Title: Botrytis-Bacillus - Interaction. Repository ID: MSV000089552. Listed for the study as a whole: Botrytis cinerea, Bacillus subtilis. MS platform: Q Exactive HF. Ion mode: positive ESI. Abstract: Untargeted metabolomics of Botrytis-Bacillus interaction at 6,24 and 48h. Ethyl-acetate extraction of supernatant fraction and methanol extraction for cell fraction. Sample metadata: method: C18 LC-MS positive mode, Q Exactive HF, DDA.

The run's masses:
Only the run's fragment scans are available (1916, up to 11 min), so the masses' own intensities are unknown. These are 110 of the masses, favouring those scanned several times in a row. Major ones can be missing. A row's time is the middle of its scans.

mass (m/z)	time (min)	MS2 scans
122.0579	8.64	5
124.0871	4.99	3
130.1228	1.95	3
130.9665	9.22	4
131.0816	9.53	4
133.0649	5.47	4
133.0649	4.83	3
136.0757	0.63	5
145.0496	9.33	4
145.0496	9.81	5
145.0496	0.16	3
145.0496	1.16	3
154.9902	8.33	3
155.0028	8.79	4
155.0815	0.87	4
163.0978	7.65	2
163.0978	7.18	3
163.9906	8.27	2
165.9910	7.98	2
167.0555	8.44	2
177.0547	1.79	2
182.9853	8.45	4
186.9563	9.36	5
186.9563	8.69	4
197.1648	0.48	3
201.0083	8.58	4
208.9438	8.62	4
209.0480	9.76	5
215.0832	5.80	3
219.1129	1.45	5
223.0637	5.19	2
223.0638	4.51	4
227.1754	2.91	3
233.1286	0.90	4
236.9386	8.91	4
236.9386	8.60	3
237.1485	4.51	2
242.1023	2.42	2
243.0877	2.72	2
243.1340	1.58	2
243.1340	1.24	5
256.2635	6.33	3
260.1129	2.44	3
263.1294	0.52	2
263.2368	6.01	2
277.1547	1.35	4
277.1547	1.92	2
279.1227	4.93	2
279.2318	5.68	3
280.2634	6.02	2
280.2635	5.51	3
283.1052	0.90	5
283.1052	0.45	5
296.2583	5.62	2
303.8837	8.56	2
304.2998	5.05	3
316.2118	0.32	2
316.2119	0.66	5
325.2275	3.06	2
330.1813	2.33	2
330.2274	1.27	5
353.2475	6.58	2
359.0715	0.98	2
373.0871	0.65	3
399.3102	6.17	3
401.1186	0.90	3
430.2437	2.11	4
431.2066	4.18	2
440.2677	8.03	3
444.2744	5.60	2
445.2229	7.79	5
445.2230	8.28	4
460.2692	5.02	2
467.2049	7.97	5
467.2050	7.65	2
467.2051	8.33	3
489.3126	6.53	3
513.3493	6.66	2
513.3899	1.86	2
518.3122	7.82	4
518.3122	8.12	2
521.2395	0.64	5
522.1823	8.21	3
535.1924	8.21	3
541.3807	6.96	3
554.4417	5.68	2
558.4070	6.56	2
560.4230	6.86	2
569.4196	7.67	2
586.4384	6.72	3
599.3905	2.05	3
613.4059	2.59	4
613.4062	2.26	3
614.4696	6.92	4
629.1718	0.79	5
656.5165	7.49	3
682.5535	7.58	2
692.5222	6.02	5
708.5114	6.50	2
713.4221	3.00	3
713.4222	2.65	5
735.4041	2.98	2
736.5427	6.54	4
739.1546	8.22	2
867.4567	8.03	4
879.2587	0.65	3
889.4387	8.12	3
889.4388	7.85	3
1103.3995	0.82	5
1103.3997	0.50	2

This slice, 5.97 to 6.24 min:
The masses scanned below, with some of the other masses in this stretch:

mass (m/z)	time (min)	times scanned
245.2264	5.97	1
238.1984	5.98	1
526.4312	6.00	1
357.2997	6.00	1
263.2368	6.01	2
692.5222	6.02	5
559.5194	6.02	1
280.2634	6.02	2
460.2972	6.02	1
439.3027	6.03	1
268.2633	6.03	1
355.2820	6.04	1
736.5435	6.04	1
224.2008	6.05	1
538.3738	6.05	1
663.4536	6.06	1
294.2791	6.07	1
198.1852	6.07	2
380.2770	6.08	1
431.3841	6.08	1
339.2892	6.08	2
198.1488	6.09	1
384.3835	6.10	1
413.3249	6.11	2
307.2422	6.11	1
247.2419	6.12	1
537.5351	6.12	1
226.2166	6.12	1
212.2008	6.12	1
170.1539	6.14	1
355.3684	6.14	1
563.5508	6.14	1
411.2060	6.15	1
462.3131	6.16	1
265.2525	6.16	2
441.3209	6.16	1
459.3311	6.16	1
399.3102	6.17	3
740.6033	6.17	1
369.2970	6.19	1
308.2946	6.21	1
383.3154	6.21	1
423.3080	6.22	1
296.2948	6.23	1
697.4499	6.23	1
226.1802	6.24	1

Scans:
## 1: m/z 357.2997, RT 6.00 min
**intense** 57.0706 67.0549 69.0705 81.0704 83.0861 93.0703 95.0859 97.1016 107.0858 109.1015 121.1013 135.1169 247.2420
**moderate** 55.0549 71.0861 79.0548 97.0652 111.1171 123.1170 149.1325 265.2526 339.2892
A weak lead: MG 18:1, C21H40O4, [M+H]+. Confidence 0.51.
Annotated peaks:
  339.2892: C21H39O3+ (loss of H2O)
  265.2526: C18H33O+ (loss of C3H8O3)
  247.2420: C18H31+
  149.1325: C11H17+
  135.1169: C10H15+
  123.1170: C9H15+
  121.1013: C9H13+
  111.1171: C8H15+
  109.1015: C8H13+
  107.0858: C8H11+
  97.1016: C7H13+
  97.0652: C6H9O+
  95.0859: C7H11+
  93.0703: C7H9+
  83.0861: C6H11+
  81.0704: C6H9+
  79.0548: C6H7+
  71.0861: C5H11+
  69.0705: C5H9+
  67.0549: C5H7+
  57.0706: C4H9+
  55.0549: C4H7+

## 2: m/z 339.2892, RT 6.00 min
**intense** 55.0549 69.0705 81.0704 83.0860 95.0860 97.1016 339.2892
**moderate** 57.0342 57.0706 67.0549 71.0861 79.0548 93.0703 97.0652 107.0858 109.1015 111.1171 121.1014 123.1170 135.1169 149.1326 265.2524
Appears at about the same time as scan 1, and together they fit one molecule, C21H40O4, as [M+H]+ there and [M+H-H2O]+ here. The ion is then C21H39O3+.
Annotated peaks:
  339.2892: C21H39O3+ precursor
  265.2524: C18H33O+ (loss of C3H6O2)
  149.1326: C11H17+
  135.1169: C10H15+
  123.1170: C9H15+
  121.1014: C9H13+
  111.1171: C8H15+
  109.1015: C8H13+
  107.0858: C8H11+
  97.1016: C7H13+
  97.0652: C6H9O+
  95.0860: C7H11+
  93.0703: C7H9+
  83.0860: C6H11+
  81.0704: C6H9+
  79.0548: C6H7+
  71.0861: C5H11+
  69.0705: C5H9+
  67.0549: C5H7+
  57.0706: C4H9+
  57.0342: C3H5O+
  55.0549: C4H7+

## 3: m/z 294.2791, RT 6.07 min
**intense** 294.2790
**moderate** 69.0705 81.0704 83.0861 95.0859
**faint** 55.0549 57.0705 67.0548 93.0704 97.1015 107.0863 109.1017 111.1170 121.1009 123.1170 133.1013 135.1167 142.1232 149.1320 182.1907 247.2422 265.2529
The ion is C19H36NO+. Confidence 1.00.
Annotated peaks:
  294.2790: C19H36NO+ precursor
  265.2529: C18H33O+ (loss of CH3N)
  247.2422: C18H31+ (loss of CH5NO)
  182.1907: C12H24N+
  149.1320: C11H17+
  142.1232: C8H16NO+
  135.1167: C10H15+
  133.1013: C10H13+
  123.1170: C9H15+
  121.1009: C9H13+
  111.1170: C8H15+
  109.1017: C8H13+
  107.0863: C8H11+
  97.1015: C7H13+
  95.0859: C7H11+
  93.0704: C7H9+
  83.0861: C6H11+
  81.0704: C6H9+
  69.0705: C5H9+
  67.0548: C5H7+
  57.0705: C4H9+
  55.0549: C4H7+

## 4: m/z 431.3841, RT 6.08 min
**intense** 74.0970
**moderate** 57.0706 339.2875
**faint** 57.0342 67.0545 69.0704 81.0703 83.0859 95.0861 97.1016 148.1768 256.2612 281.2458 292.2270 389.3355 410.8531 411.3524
Small ions: 97.1016 C7H13+, 95.0861 C7H11+, 83.0859 C6H11+, 81.0703 C6H9+, 74.0970 C4H12N+, 69.0704 C5H9+. Candidate ion formulas, none certain: C24H51N2O4+ 0.46. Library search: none.

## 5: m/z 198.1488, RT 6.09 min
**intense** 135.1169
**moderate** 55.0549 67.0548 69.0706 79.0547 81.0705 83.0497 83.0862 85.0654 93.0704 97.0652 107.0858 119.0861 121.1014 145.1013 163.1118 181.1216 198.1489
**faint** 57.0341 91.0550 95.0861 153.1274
Ion formula probably C11H20NO2+. This spectrum alone may not be enough to confirm it. Confidence 0.66.
Annotated peaks:
  198.1489: C11H20NO2+ precursor
  163.1118: C11H15O+ (loss of H2O + NH3)
  153.1274: C10H17O+ (loss of CH3NO)
  145.1013: C11H13+ (loss of 2 H2O + NH3)
  135.1169: C10H15+ (loss of CH5NO2)
  121.1014: C9H13+ (loss of C2H7NO2)
  119.0861: C9H11+
  107.0858: C8H11+ (loss of C3H9NO2)
  97.0652: C6H9O+
  95.0861: C7H11+
  93.0704: C7H9+
  91.0550: C7H7+
  85.0654: C5H9O+
  83.0862: C6H11+
  83.0497: C5H7O+
  81.0705: C6H9+
  79.0547: C6H7+
  69.0706: C5H9+
  67.0548: C5H7+
  57.0341: C3H5O+
  55.0549: C4H7+

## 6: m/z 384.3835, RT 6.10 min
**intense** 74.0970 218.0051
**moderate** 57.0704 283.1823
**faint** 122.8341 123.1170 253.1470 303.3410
The ion is C24H50NO2+. Confidence 0.94.
Annotated peaks:
  123.1170: C9H15+
  74.0970: C4H12N+
  57.0704: C4H9+
Possible structures for C24H49NO2 [M+H]+ (probability):
  0.09 pentadecyl 5-(diethylamino)pentanoate, CCCCCCCCCCCCCCCOC(=O)CCCCN(CC)CC
  0.04 20-(butylamino)icosanoic acid, CCCCNCCCCCCCCCCCCCCCCCCCC(=O)O
  0.87 other

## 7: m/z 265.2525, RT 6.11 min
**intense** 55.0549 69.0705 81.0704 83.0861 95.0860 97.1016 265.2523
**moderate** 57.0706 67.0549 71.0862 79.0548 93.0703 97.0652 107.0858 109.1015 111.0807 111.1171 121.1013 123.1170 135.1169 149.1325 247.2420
The ion is C18H33O+. Confidence 1.00.
Annotated peaks:
  265.2523: C18H33O+ precursor
  247.2420: C18H31+ (loss of H2O)
  149.1325: C11H17+
  135.1169: C10H15+
  123.1170: C9H15+
  121.1013: C9H13+
  111.1171: C8H15+
  111.0807: C7H11O+
  109.1015: C8H13+
  107.0858: C8H11+
  97.1016: C7H13+
  97.0652: C6H9O+
  95.0860: C7H11+
  93.0703: C7H9+
  83.0861: C6H11+
  81.0704: C6H9+
  79.0548: C6H7+
  71.0862: C5H11+
  69.0705: C5H9+
  67.0549: C5H7+
  57.0706: C4H9+
  55.0549: C4H7+

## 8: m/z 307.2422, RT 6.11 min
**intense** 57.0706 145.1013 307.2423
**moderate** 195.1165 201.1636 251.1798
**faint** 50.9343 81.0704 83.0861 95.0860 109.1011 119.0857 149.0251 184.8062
The ion is C23H31+. Confidence 0.99.
Annotated peaks:
  307.2423: C23H31+ precursor
  251.1798: C19H23+ (loss of C4H8)
  201.1636: C15H21+
  195.1165: C15H15+
  145.1013: C11H13+
  119.0857: C9H11+
  109.1011: C8H13+
  95.0860: C7H11+
  81.0704: C6H9+
  57.0706: C4H9+

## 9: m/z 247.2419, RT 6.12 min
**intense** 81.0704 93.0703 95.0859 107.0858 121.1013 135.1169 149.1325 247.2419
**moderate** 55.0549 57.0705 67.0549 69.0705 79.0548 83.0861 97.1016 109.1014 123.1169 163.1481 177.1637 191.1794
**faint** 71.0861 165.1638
The ion is C18H31+. Confidence 1.00.
Annotated peaks:
  247.2419: C18H31+ precursor
  191.1794: C14H23+ (loss of C4H8)
  177.1637: C13H21+ (loss of C5H10)
  165.1638: C12H21+ (loss of C6H10)
  163.1481: C12H19+ (loss of C6H12)
  149.1325: C11H17+ (loss of C7H14)
  135.1169: C10H15+
  123.1169: C9H15+
  121.1013: C9H13+
  109.1014: C8H13+
  107.0858: C8H11+
  97.1016: C7H13+
  95.0859: C7H11+
  93.0703: C7H9+
  83.0861: C6H11+
  81.0704: C6H9+
  79.0548: C6H7+
  71.0861: C5H11+
  69.0705: C5H9+
  67.0549: C5H7+
  57.0705: C4H9+
  55.0549: C4H7+

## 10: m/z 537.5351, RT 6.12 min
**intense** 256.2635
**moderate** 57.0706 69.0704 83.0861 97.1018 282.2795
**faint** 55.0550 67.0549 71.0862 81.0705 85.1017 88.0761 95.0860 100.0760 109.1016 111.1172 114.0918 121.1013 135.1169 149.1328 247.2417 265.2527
The ion is C34H69N2O2+. Confidence 0.90.
Annotated peaks:
  282.2795: C18H36NO+
  265.2527: C18H33O+
  256.2635: C16H34NO+
  247.2417: C18H31+
  135.1169: C10H15+
  121.1013: C9H13+
  97.1018: C7H13+
  95.0860: C7H11+
  83.0861: C6H11+
  81.0705: C6H9+
  71.0862: C5H11+
  69.0704: C5H9+
  57.0706: C4H9+

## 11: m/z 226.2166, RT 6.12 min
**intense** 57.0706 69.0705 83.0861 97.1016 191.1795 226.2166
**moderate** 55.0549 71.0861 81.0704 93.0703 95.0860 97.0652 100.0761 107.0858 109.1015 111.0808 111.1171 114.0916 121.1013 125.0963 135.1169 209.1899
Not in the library, but it fragments like FA 18:1 amide offset by -56.0626 = -C4H8. Likely C14H27NO, observed as [M+H]+. Most simply C4H8 fewer (shorter chain), position undetermined.
Annotated peaks:
  226.2166: C14H28NO+ precursor
  209.1899: C14H25O+ (loss of NH3)
  191.1795: C14H23+ (loss of H2O + NH3)
  125.0963: C8H13O+
  121.1013: C9H13+
  114.0916: C6H12NO+
  111.1171: C8H15+
  111.0808: C7H11O+
  109.1015: C8H13+
  107.0858: C8H11+
  100.0761: C5H10NO+
  97.1016: C7H13+
  97.0652: C6H9O+
  95.0860: C7H11+
  93.0703: C7H9+
  83.0861: C6H11+
  81.0704: C6H9+
  71.0861: C5H11+
  69.0705: C5H9+
  57.0706: C4H9+
  55.0549: C4H7+

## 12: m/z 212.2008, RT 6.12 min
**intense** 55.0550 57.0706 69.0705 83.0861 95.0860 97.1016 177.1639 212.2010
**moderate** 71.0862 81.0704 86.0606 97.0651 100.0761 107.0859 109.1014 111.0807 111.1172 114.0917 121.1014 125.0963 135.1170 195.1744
The ion is C13H26NO+. Confidence 1.00.
Annotated peaks:
  212.2010: C13H26NO+ precursor
  195.1744: C13H23O+ (loss of NH3)
  177.1639: C13H21+ (loss of H2O + NH3)
  135.1170: C10H15+
  125.0963: C8H13O+ (loss of C5H13N)
  114.0917: C6H12NO+ (loss of C7H14)
  111.1172: C8H15+
  111.0807: C7H11O+
  109.1014: C8H13+
  107.0859: C8H11+
  100.0761: C5H10NO+
  97.1016: C7H13+
  97.0651: C6H9O+
  95.0860: C7H11+
  86.0606: C4H8NO+
  83.0861: C6H11+
  81.0704: C6H9+
  71.0862: C5H11+
  69.0705: C5H9+
  57.0706: C4H9+
  55.0550: C4H7+

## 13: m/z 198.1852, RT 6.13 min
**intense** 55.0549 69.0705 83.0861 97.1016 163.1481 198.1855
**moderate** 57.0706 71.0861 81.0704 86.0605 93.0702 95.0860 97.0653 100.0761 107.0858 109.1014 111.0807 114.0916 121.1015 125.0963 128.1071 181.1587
The ion is C12H24NO+. Confidence 1.00. Class: Fatty Acyls.
Annotated peaks:
  198.1855: C12H24NO+ precursor
  181.1587: C12H21O+ (loss of NH3)
  163.1481: C12H19+ (loss of H2O + NH3)
  128.1071: C7H14NO+ (loss of C5H10)
  125.0963: C8H13O+ (loss of C4H11N)
  121.1015: C9H13+
  114.0916: C6H12NO+ (loss of C6H12)
  111.0807: C7H11O+ (loss of C5H13N)
  109.1014: C8H13+ (loss of C4H11NO)
  107.0858: C8H11+
  100.0761: C5H10NO+ (loss of C7H14)
  97.1016: C7H13+
  97.0653: C6H9O+
  95.0860: C7H11+
  93.0702: C7H9+
  86.0605: C4H8NO+
  83.0861: C6H11+
  81.0704: C6H9+
  71.0861: C5H11+
  69.0705: C5H9+
  57.0706: C4H9+
  55.0549: C4H7+
Possible structures for C12H25NO2 [M+H-H2O]+ (probability):
  0.07 3-hydroxydodecanamide, CCCCCCCCCC(O)CC(N)=O
  0.03 CCCCCCC(O)CCCCC(N)=O (in silico)
  0.90 other

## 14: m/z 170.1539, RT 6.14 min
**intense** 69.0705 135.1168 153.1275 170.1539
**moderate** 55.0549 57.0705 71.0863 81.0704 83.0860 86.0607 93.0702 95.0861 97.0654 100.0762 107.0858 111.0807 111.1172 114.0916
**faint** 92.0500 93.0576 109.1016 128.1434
The ion is C10H20NO+. Confidence 1.00.
Annotated peaks:
  170.1539: C10H20NO+ precursor
  153.1275: C10H17O+ (loss of NH3)
  135.1168: C10H15+ (loss of H2O + NH3)
  128.1434: C8H18N+ (loss of C2H2O)
  114.0916: C6H12NO+ (loss of C4H8)
  111.1172: C8H15+ (loss of C2H5NO)
  111.0807: C7H11O+ (loss of C3H9N)
  109.1016: C8H13+ (loss of C2H7NO)
  107.0858: C8H11+
  100.0762: C5H10NO+ (loss of C5H10)
  97.0654: C6H9O+ (loss of C4H11N)
  95.0861: C7H11+ (loss of C3H9NO)
  93.0702: C7H9+
  86.0607: C4H8NO+ (loss of C6H12)
  83.0860: C6H11+ (loss of C4H9NO)
  81.0704: C6H9+ (loss of C4H11NO)
  71.0863: C5H11+ (loss of C5H9NO)
  69.0705: C5H9+
  57.0705: C4H9+
  55.0549: C4H7+

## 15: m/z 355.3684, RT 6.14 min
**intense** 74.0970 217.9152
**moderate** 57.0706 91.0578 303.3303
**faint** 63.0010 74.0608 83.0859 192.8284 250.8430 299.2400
Small ions: 83.0859 C6H11+, 74.0970 C4H12N+. No formula scored well. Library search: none.

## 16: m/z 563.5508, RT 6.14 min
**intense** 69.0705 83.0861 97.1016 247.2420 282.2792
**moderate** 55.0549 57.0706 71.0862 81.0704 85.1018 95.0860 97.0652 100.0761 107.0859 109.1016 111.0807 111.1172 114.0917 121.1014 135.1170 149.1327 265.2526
The ion is C36H71N2O2+. Confidence 1.00.
Annotated peaks:
  282.2792: C18H36NO+
  265.2526: C18H33O+
  247.2420: C18H31+
  149.1327: C11H17+
  135.1170: C10H15+
  121.1014: C9H13+
  114.0917: C6H12NO+
  111.1172: C8H15+
  111.0807: C7H11O+
  109.1016: C8H13+
  107.0859: C8H11+
  100.0761: C5H10NO+
  97.1016: C7H13+
  97.0652: C6H9O+
  95.0860: C7H11+
  85.1018: C6H13+
  83.0861: C6H11+
  81.0704: C6H9+
  71.0862: C5H11+
  69.0705: C5H9+
  57.0706: C4H9+
  55.0549: C4H7+

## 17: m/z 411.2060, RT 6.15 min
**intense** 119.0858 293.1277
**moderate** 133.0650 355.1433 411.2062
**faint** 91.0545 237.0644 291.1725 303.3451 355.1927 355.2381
Precursor loses C4H8 to 355.1433. Small ions: 119.0858 C9H11+. Candidate ion formulas, none certain: C19H31N4O4S+ 0.20. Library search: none.

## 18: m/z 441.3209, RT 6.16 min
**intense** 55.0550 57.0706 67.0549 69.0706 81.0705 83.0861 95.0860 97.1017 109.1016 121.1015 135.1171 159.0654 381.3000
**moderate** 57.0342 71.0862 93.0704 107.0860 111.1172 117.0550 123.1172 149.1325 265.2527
C25H45O6+; most likely C25H44O6 as [M+H]+. No structure assigned. Confidence 0.97.
Annotated peaks:
  381.3000: C23H41O4+ (loss of C2H4O2)
  265.2527: C18H33O+
  159.0654: C7H11O4+
  149.1325: C11H17+
  135.1171: C10H15+
  123.1172: C9H15+
  121.1015: C9H13+
  117.0550: C5H9O3+
  111.1172: C8H15+
  109.1016: C8H13+
  107.0860: C8H11+
  97.1017: C7H13+
  95.0860: C7H11+
  93.0704: C7H9+
  83.0861: C6H11+
  81.0705: C6H9+
  71.0862: C5H11+
  69.0706: C5H9+
  67.0549: C5H7+
  57.0706: C4H9+
  57.0342: C3H5O+
  55.0550: C4H7+

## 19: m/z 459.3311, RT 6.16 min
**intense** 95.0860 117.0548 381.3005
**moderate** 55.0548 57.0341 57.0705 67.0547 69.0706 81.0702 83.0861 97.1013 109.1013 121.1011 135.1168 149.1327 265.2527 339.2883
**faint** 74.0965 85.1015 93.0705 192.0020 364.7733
C25H47O7+; most likely C25H46O7 as [M+H]+. No structure assigned. Confidence 0.97.
Annotated peaks:
  381.3005: C23H41O4+ (loss of C2H6O3)
  265.2527: C18H33O+
  149.1327: C11H17+
  135.1168: C10H15+
  121.1011: C9H13+
  117.0548: C5H9O3+
  109.1013: C8H13+
  97.1013: C7H13+
  95.0860: C7H11+
  93.0705: C7H9+
  85.1015: C6H13+
  83.0861: C6H11+
  81.0702: C6H9+
  69.0706: C5H9+
  67.0547: C5H7+
  57.0705: C4H9+
  57.0341: C3H5O+
  55.0548: C4H7+
Possible structures for C25H46O7 [M+H]+ (probability):
  0.09 CCCCCCCCCCCCCCCC(CC(=O)OC(CO)COC(C)=O)OC(C)=O
  0.91 other

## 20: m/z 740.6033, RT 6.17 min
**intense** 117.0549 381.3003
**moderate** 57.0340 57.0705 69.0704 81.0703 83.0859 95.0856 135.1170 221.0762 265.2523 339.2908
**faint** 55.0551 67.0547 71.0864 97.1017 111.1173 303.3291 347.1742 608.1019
Ion formula probably C43H82NO8+. Confidence 0.55.
Annotated peaks:
  381.3003: C23H41O4+
  339.2908: C21H39O3+
  265.2523: C18H33O+
  135.1170: C10H15+
  117.0549: C5H9O3+
  111.1173: C8H15+
  97.1017: C7H13+
  95.0856: C7H11+
  83.0859: C6H11+
  81.0703: C6H9+
  71.0864: C5H11+
  69.0704: C5H9+
  67.0547: C5H7+
  57.0705: C4H9+
  57.0340: C3H5O+
  55.0551: C4H7+
Possible structures (probability):
  0.08 2,3-diacetyloxypropyl 18-octadec-12-enoyloxyoctadecanoate, CCCCCC=CCCCCCCCCCCC(=O)OCCCCCCCCCCCCCCCCCC(=O)OCC(COC(C)=O)OC(C)=O as [M+NH4]+
  0.05 CCCCCCCCCCCCCCCCCC(=O)OCC(COC(=O)CC(N)C(=O)O)OC(=O)CCCCCCCCCCCCCCCCC as [M+H]+
  0.03 2,3-diacetyloxypropyl 12-octadec-2-enoyloxyoctadecanoate, CCCCCCCCCCCCCCCC=CC(=O)OC(CCCCCC)CCCCCCCCCCC(=O)OCC(COC(C)=O)OC(C)=O as [M+NH4]+
  0.84 other

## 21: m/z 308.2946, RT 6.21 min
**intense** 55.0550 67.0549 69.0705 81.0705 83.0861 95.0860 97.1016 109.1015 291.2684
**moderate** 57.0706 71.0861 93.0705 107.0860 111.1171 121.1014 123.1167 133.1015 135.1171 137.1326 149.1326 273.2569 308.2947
A weak lead: FA 20:2 amide, C20H37NO, [M+H]+. Confidence 0.59.
Annotated peaks:
  308.2947: C20H38NO+ precursor
  291.2684: C20H35O+ (loss of NH3)
  149.1326: C11H17+
  137.1326: C10H17+
  135.1171: C10H15+
  133.1015: C10H13+
  123.1167: C9H15+
  121.1014: C9H13+
  111.1171: C8H15+
  109.1015: C8H13+
  107.0860: C8H11+
  97.1016: C7H13+
  95.0860: C7H11+
  93.0705: C7H9+
  83.0861: C6H11+
  81.0705: C6H9+
  71.0861: C5H11+
  69.0705: C5H9+
  67.0549: C5H7+
  57.0706: C4H9+
  55.0550: C4H7+

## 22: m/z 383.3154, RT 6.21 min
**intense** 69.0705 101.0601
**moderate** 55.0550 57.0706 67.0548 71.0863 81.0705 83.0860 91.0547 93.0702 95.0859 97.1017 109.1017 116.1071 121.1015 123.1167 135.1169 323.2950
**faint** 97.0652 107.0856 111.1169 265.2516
C23H43O4+; most likely C23H42O4 as [M+H]+. No structure assigned. Confidence 0.92.
Annotated peaks:
  323.2950: C21H39O2+ (loss of C2H4O2)
  135.1169: C10H15+
  123.1167: C9H15+
  121.1015: C9H13+
  111.1169: C8H15+
  109.1017: C8H13+
  107.0856: C8H11+
  101.0601: C5H9O2+
  97.1017: C7H13+
  97.0652: C6H9O+
  95.0859: C7H11+
  93.0702: C7H9+
  91.0547: C7H7+
  83.0860: C6H11+
  81.0705: C6H9+
  71.0863: C5H11+
  69.0705: C5H9+
  67.0548: C5H7+
  57.0706: C4H9+
  55.0550: C4H7+

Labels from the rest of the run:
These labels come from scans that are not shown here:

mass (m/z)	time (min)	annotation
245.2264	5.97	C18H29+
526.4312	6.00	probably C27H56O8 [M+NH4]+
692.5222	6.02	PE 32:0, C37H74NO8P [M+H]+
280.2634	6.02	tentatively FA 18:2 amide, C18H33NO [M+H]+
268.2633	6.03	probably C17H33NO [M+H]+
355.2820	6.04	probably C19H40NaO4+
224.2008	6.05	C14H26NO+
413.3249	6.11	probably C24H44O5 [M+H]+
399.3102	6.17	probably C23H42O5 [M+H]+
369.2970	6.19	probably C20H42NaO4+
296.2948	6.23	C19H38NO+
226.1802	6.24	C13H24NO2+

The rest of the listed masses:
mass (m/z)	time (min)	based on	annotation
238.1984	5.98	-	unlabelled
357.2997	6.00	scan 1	tentatively MG 18:1, C21H40O4 [M+H]+
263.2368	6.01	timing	probably [M+H-NH3]+ of the molecule that gives 280.2634 (tentatively FA 18:2 amide)
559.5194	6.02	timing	probably [2M+H]+ of the molecule that gives 280.2634 (tentatively FA 18:2 amide)
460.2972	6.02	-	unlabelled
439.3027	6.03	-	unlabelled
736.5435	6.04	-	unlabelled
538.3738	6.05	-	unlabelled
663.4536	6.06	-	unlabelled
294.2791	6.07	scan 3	C19H36NO+
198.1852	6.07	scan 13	C12H24NO+
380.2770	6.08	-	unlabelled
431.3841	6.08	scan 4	unlabelled
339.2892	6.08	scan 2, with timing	probably [M+H-H2O]+ of the molecule that gives 357.2997 (tentatively MG 18:1)
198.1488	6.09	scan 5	tentatively C11H20NO2+
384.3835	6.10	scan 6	C24H50NO2+
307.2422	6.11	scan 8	C23H31+
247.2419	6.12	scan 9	C18H31+
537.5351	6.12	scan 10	C34H69N2O2+
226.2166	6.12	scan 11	probably C14H27NO [M+H]+
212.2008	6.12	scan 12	C13H26NO+
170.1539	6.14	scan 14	C10H20NO+
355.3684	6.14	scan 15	unlabelled
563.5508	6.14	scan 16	C36H71N2O2+
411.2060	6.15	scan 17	unlabelled
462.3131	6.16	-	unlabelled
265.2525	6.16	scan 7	C18H33O+
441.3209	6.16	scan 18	probably C25H44O6 [M+H]+
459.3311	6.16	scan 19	probably C25H46O7 [M+H]+
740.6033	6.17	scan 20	tentatively C43H82NO8+
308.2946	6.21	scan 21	tentatively FA 20:2 amide, C20H37NO [M+H]+
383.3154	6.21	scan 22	probably C23H42O4 [M+H]+
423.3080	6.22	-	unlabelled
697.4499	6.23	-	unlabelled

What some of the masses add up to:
- At 6.00 min, 2 masses probably come from one molecule, tentatively MG 18:1 (C21H40O4): 357.2997 [M+H]+ and 339.2892 [M+H-H2O]+.
- At 6.02 min, 3 masses probably come from one molecule, tentatively FA 18:2 amide (C18H33NO): 280.2634 [M+H]+, 559.5194 [2M+H]+ and 263.2368 [M+H-NH3]+.